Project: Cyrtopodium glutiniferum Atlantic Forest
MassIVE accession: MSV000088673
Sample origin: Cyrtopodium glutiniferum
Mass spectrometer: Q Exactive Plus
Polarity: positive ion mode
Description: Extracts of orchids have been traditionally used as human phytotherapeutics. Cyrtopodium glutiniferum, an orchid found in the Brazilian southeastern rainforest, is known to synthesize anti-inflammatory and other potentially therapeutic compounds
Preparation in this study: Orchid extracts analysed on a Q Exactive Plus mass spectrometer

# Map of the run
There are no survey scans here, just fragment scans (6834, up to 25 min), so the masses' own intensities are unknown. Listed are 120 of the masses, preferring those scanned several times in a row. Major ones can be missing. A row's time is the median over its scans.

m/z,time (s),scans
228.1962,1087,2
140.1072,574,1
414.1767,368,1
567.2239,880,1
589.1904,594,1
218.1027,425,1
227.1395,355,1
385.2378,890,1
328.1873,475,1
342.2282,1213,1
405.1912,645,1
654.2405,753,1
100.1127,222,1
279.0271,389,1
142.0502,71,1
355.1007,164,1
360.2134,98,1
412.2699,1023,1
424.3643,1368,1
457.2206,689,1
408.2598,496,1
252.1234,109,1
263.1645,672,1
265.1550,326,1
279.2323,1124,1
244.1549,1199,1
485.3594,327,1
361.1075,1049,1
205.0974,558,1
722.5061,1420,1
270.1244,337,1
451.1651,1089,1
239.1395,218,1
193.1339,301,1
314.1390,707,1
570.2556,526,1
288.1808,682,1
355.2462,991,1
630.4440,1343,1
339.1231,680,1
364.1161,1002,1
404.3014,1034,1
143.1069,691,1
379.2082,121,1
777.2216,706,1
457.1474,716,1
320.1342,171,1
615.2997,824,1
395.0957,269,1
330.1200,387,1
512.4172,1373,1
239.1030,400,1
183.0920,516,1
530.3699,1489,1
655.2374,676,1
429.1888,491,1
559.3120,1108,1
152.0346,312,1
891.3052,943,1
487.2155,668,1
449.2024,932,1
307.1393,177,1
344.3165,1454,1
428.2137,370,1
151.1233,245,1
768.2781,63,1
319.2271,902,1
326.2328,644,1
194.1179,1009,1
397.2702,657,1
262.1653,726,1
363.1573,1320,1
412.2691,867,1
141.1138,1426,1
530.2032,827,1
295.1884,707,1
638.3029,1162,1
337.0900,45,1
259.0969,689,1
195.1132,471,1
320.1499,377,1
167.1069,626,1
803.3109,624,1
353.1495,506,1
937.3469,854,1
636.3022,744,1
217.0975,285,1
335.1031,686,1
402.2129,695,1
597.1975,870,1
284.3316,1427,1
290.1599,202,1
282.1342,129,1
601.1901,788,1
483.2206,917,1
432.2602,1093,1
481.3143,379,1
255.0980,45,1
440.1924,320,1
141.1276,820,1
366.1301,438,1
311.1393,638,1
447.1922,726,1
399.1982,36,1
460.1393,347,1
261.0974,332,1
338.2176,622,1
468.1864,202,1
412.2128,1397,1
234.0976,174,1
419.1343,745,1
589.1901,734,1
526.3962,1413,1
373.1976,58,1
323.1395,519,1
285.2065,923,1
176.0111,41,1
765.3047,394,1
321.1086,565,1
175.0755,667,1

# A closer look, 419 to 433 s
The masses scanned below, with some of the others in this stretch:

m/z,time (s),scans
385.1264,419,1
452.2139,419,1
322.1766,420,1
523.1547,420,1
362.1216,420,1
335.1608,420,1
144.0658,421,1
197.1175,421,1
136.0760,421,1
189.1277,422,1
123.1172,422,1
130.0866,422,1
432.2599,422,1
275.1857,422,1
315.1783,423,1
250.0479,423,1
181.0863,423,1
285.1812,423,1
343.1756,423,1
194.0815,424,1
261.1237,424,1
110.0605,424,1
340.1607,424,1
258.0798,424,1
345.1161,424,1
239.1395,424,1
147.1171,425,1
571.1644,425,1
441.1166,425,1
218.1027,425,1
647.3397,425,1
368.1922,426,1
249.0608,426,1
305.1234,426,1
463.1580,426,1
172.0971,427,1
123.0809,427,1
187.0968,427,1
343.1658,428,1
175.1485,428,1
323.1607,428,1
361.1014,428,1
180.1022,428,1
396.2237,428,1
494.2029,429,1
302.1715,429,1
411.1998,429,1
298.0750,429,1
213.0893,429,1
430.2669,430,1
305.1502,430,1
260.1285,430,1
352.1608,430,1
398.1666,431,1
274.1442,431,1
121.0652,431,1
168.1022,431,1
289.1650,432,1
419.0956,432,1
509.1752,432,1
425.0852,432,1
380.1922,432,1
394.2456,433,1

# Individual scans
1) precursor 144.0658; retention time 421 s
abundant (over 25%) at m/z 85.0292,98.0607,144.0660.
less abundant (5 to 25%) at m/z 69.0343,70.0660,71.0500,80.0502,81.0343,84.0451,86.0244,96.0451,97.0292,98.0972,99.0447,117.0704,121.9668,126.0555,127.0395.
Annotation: Ion formula C6H10NO3+; adduct and structure open.
Fragment ions: m/z 144.0660 precursor; m/z 127.0395 C6H7O3+ loss of NH3; m/z 126.0555 C6H8NO2+ loss of H2O; m/z 99.0447 C5H7O2+ loss of CH3NO; m/z 98.0607 C5H8NO+ loss of CH2O2; m/z 97.0292 C5H5O2+ loss of CH5NO; m/z 96.0451 C5H6NO+ loss of CH4O2; m/z 86.0244 C3H4NO2+ loss of C3H6O; m/z 85.0292 C4H5O2+ loss of C2H5NO; m/z 84.0451 C4H6NO+ loss of C2H4O2; m/z 81.0343 C5H5O+ loss of CH5NO2; m/z 80.0502 C5H6N+ loss of CH2O2 + H2O; m/z 71.0500 C4H7O+ loss of C2H3NO2; m/z 70.0660 C4H8N+ loss of C2H2O3; m/z 69.0343 C4H5O+ loss of C2H5NO2

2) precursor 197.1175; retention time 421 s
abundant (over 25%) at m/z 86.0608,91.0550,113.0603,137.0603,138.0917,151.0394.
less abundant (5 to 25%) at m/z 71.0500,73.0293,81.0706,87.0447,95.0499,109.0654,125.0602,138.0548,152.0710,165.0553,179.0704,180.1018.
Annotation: C11H17O3+; most likely C11H16O3 as [M+H]+. No structure assigned.

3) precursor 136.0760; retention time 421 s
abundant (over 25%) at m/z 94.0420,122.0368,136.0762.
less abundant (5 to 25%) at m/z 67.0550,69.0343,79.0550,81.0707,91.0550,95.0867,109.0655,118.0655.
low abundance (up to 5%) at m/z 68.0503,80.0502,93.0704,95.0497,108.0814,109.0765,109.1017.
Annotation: Ion formula C8H10NO+; adduct and structure open.

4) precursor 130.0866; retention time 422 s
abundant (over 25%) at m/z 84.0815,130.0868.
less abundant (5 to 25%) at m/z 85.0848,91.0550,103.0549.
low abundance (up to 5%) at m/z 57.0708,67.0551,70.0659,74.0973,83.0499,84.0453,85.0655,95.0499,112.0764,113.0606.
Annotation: C6H12NO2+; most likely C6H11NO2 as [M+H]+. No structure assigned.
Fragment ions: m/z 130.0868 precursor; m/z 95.0499 C6H7O+ loss of H2O + NH3; m/z 84.0815 C5H10N+ loss of CH2O2; m/z 74.0973 C4H12N+ loss of C2O2

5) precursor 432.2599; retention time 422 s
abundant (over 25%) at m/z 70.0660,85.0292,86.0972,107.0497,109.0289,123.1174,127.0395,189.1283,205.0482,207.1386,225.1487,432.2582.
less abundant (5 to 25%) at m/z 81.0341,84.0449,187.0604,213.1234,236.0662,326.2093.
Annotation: Fragments with one fitting formula: 127.0395 C6H7O3+, 123.1174 C9H15+, 109.0289 C6H5O2+, 107.0497 C7H7O+, 86.0972 C5H12N+, 85.0292 C4H5O2+, 84.0449 C4H6NO+, 81.0341 C5H5O+. Commonly read as 86.0972 (leucine or isoleucine immonium), 84.0449 (glutamate or glutamine fragment), though other structures fit.

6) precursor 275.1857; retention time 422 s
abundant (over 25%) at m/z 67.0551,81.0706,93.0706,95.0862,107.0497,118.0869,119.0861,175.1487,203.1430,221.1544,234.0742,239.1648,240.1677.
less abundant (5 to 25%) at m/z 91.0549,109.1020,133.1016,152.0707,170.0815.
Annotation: C14H27O5+; most likely C14H26O5 as [M+H]+. No structure assigned.
Fragment ions: m/z 239.1648 C14H23O3+ loss of 2 H2O; m/z 221.1544 C14H21O2+ loss of 3 H2O; m/z 175.1487 C13H19+; m/z 133.1016 C10H13+; m/z 119.0861 C9H11+; m/z 109.1020 C8H13+; m/z 107.0497 C7H7O+; m/z 95.0862 C7H11+; m/z 93.0706 C7H9+; m/z 91.0549 C7H7+; m/z 81.0706 C6H9+; m/z 67.0551 C5H7+

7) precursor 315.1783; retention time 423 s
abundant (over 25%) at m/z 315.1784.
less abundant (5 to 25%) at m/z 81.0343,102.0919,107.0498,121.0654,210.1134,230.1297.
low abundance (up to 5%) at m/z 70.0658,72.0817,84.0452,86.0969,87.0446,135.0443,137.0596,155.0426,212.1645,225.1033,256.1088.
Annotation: Fragments with one fitting formula: 121.0654 C8H9O+, 107.0498 C7H7O+, 102.0919 C5H12NO+, 87.0446 C4H7O2+, 86.0969 C5H12N+, 84.0452 C4H6NO+, 81.0343 C5H5O+, 70.0658 C4H8N+. Commonly read as 86.0969 (leucine or isoleucine immonium), 70.0658 (proline immonium), though other structures fit.

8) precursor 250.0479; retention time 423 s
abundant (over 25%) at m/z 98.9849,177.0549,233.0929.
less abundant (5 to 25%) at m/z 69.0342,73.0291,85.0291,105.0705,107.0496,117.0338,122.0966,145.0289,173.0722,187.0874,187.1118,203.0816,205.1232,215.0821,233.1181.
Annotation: Fragments with one fitting formula: 117.0338 C8H5O+, 107.0496 C7H7O+, 85.0291 C4H5O2+, 73.0291 C3H5O2+, 69.0342 C4H5O+.

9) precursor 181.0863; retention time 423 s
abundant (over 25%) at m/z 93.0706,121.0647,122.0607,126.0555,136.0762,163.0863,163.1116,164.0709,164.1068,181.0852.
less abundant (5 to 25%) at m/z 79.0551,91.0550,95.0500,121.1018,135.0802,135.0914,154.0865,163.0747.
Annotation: Neutral losses: CH2O2 to 135.0802, C2H4O2 to 121.0647. Fragments with one fitting formula: 136.0762 C8H10NO+, 126.0555 C6H8NO2+, 122.0607 C7H8NO+, 121.1018 C9H13+, 95.0500 C6H7O+, 93.0706 C7H9+, 91.0550 C7H7+, 79.0551 C6H7+. Commonly read as 136.0762 (tyrosine immonium), 91.0550 (benzyl or tropylium), though other structures fit.

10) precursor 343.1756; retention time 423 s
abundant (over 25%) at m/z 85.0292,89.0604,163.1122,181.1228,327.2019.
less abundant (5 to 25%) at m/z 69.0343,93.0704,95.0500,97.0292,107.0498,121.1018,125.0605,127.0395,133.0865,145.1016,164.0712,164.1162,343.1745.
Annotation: C17H27O7+; most likely C17H26O7 as [M+H]+. No structure assigned.
Fragment ions: m/z 343.1745 precursor; m/z 181.1228 C11H17O2+; m/z 163.1122 C11H15O+; m/z 145.1016 C11H13+; m/z 133.0865 C6H13O3+; m/z 127.0395 C6H7O3+; m/z 125.0605 C7H9O2+; m/z 121.1018 C9H13+; m/z 107.0498 C7H7O+; m/z 97.0292 C5H5O2+; m/z 95.0500 C6H7O+; m/z 93.0704 C7H9+; m/z 89.0604 C4H9O2+; m/z 85.0292 C4H5O2+; m/z 69.0343 C4H5O+
Possible structures for C17H26O7 [M+H]+ (probability): 0.13 Jasmolone glucoside, CCC=CCC1=C(C)C(OC2OC(CO)C(O)C(O)C2O)CC1=O; 0.87 not listed

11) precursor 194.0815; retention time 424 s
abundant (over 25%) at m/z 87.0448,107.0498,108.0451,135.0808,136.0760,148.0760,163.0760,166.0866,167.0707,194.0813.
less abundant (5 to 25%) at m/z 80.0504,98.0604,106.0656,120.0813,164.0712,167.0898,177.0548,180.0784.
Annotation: Ion formula C10H12NO3+; adduct and structure open.
Fragment ions: m/z 194.0813 precursor; m/z 177.0548 C10H9O3+ loss of NH3; m/z 167.0707 C9H11O3+ loss of HCN; m/z 166.0866 C9H12NO2+ loss of CO; m/z 164.0712 C9H10NO2+ loss of CH2O; m/z 148.0760 C9H10NO+ loss of CH2O2; m/z 136.0760 C8H10NO+ loss of C2H2O2; m/z 135.0808 C9H11O+ loss of CHNO2; m/z 120.0813 C8H10N+ loss of C2H2O3; m/z 108.0451 C6H6NO+ loss of C4H6O2; m/z 107.0498 C7H7O+ loss of C3H5NO2; m/z 106.0656 C7H8N+ loss of C3H4O3; m/z 98.0604 C5H8NO+ loss of C5H4O2; m/z 87.0448 C4H7O2+; m/z 80.0504 C5H6N+

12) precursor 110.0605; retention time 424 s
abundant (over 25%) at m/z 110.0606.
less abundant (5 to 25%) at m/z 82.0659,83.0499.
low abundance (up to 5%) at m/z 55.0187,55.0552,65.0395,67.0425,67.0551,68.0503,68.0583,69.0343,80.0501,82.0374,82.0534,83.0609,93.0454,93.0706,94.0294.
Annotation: Ion formula C6H8NO+; adduct and structure open.
Fragment ions: m/z 110.0606 precursor; m/z 94.0294 C5H4NO+ loss of CH4; m/z 83.0499 C5H7O+ loss of HCN; m/z 82.0659 C5H8N+ loss of CO; m/z 80.0501 C5H6N+ loss of CH2O; m/z 69.0343 C4H5O+ loss of C2H3N; m/z 68.0503 C4H6N+ loss of C2H2O; m/z 67.0551 C5H7+ loss of HNCO; m/z 65.0395 C5H5+ loss of CH3NO; m/z 55.0552 C4H7+ loss of C2HNO; m/z 55.0187 C3H3O+ loss of C3H5N

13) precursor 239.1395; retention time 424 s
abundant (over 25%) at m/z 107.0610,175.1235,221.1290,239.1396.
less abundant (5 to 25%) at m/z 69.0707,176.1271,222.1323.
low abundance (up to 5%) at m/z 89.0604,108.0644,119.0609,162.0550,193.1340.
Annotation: C12H19N2O3+; most likely C12H18N2O3 as [M+H]+. No structure assigned.
Fragment ions: m/z 239.1396 precursor; m/z 221.1290 C12H17N2O2+ loss of H2O; m/z 175.1235 C11H15N2+ loss of CH2O2 + H2O; m/z 107.0610 C6H7N2+; m/z 69.0707 C5H9+

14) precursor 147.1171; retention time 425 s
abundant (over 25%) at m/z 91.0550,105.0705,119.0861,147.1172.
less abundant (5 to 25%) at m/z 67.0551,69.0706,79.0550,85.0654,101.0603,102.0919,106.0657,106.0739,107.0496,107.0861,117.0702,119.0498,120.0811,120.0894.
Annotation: Neutral losses: C2H4 to 119.0861, C3H6 to 105.0705, C4H8 to 91.0550, C5H8 to 79.0550. Fragments with one fitting formula: 119.0861 C9H11+, 117.0702 C9H9+, 107.0861 C8H11+, 105.0705 C8H9+, 91.0550 C7H7+, 79.0550 C6H7+, 69.0706 C5H9+. Commonly read as 91.0550 (benzyl or tropylium), though other structures fit.

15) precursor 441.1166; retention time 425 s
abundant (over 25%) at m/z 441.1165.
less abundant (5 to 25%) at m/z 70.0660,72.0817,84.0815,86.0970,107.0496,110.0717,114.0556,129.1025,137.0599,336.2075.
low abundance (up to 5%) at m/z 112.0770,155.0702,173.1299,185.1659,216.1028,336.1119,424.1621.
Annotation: Fragments with one fitting formula: 173.1299 C8H17N2O2+, 129.1025 C6H13N2O+, 114.0556 C5H8NO2+, 110.0717 C5H8N3+, 107.0496 C7H7O+, 86.0970 C5H12N+, 84.0815 C5H10N+, 70.0660 C4H8N+. Commonly read as 110.0717 (histidine immonium), 86.0970 (leucine or isoleucine immonium), 84.0815 (lysine or pipecolate immonium), though other structures fit.

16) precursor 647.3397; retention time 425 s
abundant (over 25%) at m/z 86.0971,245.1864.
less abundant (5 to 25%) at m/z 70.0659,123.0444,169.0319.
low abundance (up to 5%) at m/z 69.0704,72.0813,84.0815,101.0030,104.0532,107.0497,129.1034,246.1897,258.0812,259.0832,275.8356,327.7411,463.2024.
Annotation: Fragments with one fitting formula: 123.0444 C7H7O2+, 86.0971 C5H12N+, 70.0659 C4H8N+. Commonly read as 86.0971 (leucine or isoleucine immonium), though other structures fit.

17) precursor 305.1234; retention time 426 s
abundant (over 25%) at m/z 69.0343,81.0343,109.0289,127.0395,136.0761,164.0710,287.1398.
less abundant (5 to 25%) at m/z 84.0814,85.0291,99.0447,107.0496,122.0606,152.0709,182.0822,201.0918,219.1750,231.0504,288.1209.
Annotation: Fragments with one fitting formula: 136.0761 C8H10NO+, 127.0395 C6H7O3+, 122.0606 C7H8NO+, 109.0289 C6H5O2+, 107.0496 C7H7O+, 99.0447 C5H7O2+, 85.0291 C4H5O2+, 84.0814 C5H10N+, 81.0343 C5H5O+, 69.0343 C4H5O+. Commonly read as 136.0761 (tyrosine immonium), though other structures fit.

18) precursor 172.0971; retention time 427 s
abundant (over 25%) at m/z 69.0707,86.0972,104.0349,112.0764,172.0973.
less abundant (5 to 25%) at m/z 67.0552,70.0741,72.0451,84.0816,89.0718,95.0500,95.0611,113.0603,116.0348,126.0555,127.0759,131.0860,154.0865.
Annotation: Ion formula C8H14NO3+; adduct and structure open. Possibly formed in the source.
Fragment ions: m/z 172.0973 precursor; m/z 154.0865 C8H12NO2+ loss of H2O; m/z 127.0759 C7H11O2+ loss of CH3NO; m/z 126.0555 C6H8NO2+ loss of C2H6O; m/z 116.0348 C4H6NO3+ loss of C4H8; m/z 113.0603 C6H9O2+ loss of C2H5NO; m/z 112.0764 C6H10NO+ loss of C2H4O2; m/z 104.0349 C3H6NO3+ loss of C5H8; m/z 95.0500 C6H7O+ loss of C2H7NO2; m/z 86.0972 C5H12N+ loss of C3H2O3; m/z 84.0816 C5H10N+ loss of C3H4O3; m/z 72.0451 C3H6NO+; m/z 69.0707 C5H9+; m/z 67.0552 C5H7+

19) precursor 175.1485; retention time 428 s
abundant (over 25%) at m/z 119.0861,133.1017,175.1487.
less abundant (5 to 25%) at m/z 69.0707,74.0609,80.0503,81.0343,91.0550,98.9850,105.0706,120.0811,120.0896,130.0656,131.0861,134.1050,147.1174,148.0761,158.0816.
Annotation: Neutral losses: C2H4 to 147.1174, C3H6 to 133.1017, C4H8 to 119.0861. Fragments with one fitting formula: 147.1174 C11H15+, 133.1017 C10H13+, 131.0861 C10H11+, 119.0861 C9H11+, 105.0706 C8H9+, 91.0550 C7H7+, 69.0707 C5H9+. Commonly read as 91.0550 (benzyl or tropylium), though other structures fit.

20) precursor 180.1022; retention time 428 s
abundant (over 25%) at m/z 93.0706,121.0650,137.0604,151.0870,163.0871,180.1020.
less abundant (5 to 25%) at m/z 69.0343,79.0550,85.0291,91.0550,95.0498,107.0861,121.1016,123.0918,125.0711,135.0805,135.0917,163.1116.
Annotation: C10H14NO2+; most likely C10H13NO2 as [M+H]+. No structure assigned.
Fragment ions: m/z 180.1020 precursor; m/z 137.0604 C8H9O2+ loss of C2H5N; m/z 135.0805 C9H11O+ loss of CH3NO; m/z 121.1016 C9H13+ loss of CHNO2; m/z 121.0650 C8H9O+ loss of C2H5NO; m/z 107.0861 C8H11+ loss of C2H3NO2; m/z 95.0498 C6H7O+ loss of C4H7NO; m/z 93.0706 C7H9+ loss of C3H5NO2; m/z 91.0550 C7H7+ loss of C3H7NO2; m/z 85.0291 C4H5O2+ loss of C6H9N; m/z 79.0550 C6H7+; m/z 69.0343 C4H5O+

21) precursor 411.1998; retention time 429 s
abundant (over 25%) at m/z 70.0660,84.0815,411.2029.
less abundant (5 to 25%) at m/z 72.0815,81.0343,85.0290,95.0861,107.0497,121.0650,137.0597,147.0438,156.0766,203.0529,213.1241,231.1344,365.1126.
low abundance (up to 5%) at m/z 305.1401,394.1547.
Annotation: Fragments with one fitting formula: 121.0650 C8H9O+, 107.0497 C7H7O+, 95.0861 C7H11+, 85.0290 C4H5O2+, 84.0815 C5H10N+, 81.0343 C5H5O+, 72.0815 C4H10N+. Commonly read as 84.0815 (lysine or pipecolate immonium), though other structures fit.

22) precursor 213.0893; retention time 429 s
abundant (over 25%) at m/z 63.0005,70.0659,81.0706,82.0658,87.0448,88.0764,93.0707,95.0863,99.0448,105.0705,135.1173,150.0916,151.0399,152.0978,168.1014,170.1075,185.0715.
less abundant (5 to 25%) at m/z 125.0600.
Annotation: Fragments with one fitting formula: 125.0600 C7H9O2+, 105.0705 C8H9+, 99.0448 C5H7O2+, 95.0863 C7H11+, 93.0707 C7H9+, 88.0764 C4H10NO+, 87.0448 C4H7O2+, 82.0658 C5H8N+, 81.0706 C6H9+, 70.0659 C4H8N+. Commonly read as 70.0659 (proline immonium), though other structures fit.

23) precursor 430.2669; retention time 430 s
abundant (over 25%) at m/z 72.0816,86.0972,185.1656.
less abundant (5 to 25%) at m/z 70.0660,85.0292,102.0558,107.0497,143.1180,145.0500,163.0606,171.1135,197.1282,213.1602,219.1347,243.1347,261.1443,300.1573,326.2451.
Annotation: Ion formula probably C19H36N5O6+. This spectrum alone may not be enough to confirm it.
Fragment ions: m/z 326.2451 C17H32N3O3+; m/z 300.1573 C13H22N3O5+; m/z 243.1347 C11H19N2O4+; m/z 219.1347 C9H19N2O4+; m/z 213.1602 C11H21N2O2+; m/z 185.1656 C10H21N2O+; m/z 171.1135 C8H15N2O2+; m/z 163.0606 C6H11O5+; m/z 145.0500 C6H9O4+; m/z 143.1180 C7H15N2O+; m/z 107.0497 C7H7O+; m/z 102.0558 C4H8NO2+; m/z 86.0972 C5H12N+; m/z 85.0292 C4H5O2+; m/z 72.0816 C4H10N+; m/z 70.0660 C4H8N+

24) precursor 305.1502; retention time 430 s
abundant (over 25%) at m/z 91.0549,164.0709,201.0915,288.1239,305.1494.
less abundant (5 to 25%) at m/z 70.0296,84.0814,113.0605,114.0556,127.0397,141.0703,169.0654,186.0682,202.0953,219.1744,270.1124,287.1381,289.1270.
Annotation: Ion formula C16H21N2O4+; adduct and structure open.
Fragment ions: m/z 305.1494 precursor; m/z 288.1239 C16H18NO4+ loss of NH3; m/z 201.0915 C13H13O2+; m/z 169.0654 C12H9O+; m/z 164.0709 C9H10NO2+; m/z 141.0703 C11H9+; m/z 127.0397 C6H7O3+; m/z 114.0556 C5H8NO2+; m/z 113.0605 C6H9O2+; m/z 91.0549 C7H7+; m/z 84.0814 C5H10N+; m/z 70.0296 C3H4NO+

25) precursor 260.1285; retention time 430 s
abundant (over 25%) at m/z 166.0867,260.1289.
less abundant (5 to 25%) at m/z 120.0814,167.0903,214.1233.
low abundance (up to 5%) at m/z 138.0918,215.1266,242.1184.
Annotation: C15H18NO3+; most likely C15H17NO3 as [M+H]+. No structure assigned.
Fragment ions: m/z 260.1289 precursor; m/z 214.1233 C14H16NO+ loss of CH2O2; m/z 166.0867 C9H12NO2+ loss of C6H6O; m/z 120.0814 C8H10N+

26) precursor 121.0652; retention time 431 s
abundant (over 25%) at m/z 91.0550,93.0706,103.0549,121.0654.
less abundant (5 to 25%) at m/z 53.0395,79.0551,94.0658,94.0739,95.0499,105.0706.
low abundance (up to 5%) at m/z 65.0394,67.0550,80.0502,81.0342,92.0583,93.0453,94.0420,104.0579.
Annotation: Ion formula C8H9O+; adduct and structure open.
Fragment ions: m/z 121.0654 precursor; m/z 103.0549 C8H7+ loss of H2O; m/z 95.0499 C6H7O+ loss of C2H2; m/z 93.0706 C7H9+ loss of CO; m/z 91.0550 C7H7+ loss of CH2O; m/z 79.0551 C6H7+ loss of C2H2O; m/z 67.0550 C5H7+ loss of C3H2O; m/z 65.0394 C5H5+ loss of C3H4O; m/z 53.0395 C4H5+ loss of C4H4O

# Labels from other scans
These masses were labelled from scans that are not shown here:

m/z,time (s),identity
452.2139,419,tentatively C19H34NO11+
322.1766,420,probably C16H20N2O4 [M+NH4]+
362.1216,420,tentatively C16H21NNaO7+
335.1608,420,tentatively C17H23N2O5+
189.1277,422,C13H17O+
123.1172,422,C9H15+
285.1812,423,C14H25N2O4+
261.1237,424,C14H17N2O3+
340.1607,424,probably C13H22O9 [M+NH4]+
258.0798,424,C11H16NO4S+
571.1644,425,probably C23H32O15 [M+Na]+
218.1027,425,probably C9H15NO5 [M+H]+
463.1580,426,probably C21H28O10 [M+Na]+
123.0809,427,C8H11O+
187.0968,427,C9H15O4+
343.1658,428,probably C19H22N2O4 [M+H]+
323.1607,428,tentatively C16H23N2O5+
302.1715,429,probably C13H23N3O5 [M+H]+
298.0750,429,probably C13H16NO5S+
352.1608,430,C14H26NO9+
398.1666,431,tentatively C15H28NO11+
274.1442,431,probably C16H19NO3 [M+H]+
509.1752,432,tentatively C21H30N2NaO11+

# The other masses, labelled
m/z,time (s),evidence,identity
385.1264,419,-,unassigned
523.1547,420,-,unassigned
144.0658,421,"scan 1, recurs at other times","C6H10NO3+ (perhaps background, or a peak's tail)"
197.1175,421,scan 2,probably C11H16O3 [M+H]+
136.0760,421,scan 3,probably C8H10NO+
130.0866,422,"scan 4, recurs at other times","probably C6H11NO2 [M+H]+ (perhaps background, or a peak's tail)"
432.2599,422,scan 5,unassigned
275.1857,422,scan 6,probably C14H26O5 [M+H]+
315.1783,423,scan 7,unassigned
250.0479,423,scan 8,unassigned
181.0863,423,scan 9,unassigned
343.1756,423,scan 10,probably C17H26O7 [M+H]+
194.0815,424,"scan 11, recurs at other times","C10H12NO3+ (perhaps background, or a peak's tail)"
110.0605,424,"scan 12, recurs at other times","C6H8NO+ (perhaps background, or a peak's tail)"
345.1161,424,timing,probably [M+Na]+ of the molecule that gives 340.1607 (C13H22O9)
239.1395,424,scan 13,probably C12H18N2O3 [M+H]+
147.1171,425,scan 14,unassigned
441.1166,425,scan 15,unassigned
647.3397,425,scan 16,unassigned
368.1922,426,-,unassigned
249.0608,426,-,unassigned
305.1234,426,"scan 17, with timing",probably [M+H-H2O]+ of the molecule that gives 340.1607 (C13H22O9)
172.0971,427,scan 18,C8H14NO3+
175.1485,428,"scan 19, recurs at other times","unassigned (perhaps background, or a peak's tail)"
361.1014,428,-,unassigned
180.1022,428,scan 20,probably C10H13NO2 [M+H]+
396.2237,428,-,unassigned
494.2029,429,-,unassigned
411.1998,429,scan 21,unassigned
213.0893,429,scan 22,unassigned
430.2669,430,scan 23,tentatively C19H36N5O6+
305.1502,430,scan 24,C16H21N2O4+
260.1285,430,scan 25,probably C15H17NO3 [M+H]+
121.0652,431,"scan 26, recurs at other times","C8H9O+ (perhaps background, or a peak's tail)"
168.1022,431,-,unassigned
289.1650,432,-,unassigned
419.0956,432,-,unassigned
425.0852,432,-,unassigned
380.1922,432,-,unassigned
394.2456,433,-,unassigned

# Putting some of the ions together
- At 424 s, 3 masses probably come from one molecule, C13H22O9: 340.1607 [M+NH4]+, 345.1161 [M+Na]+ and 305.1234 [M+H-H2O]+.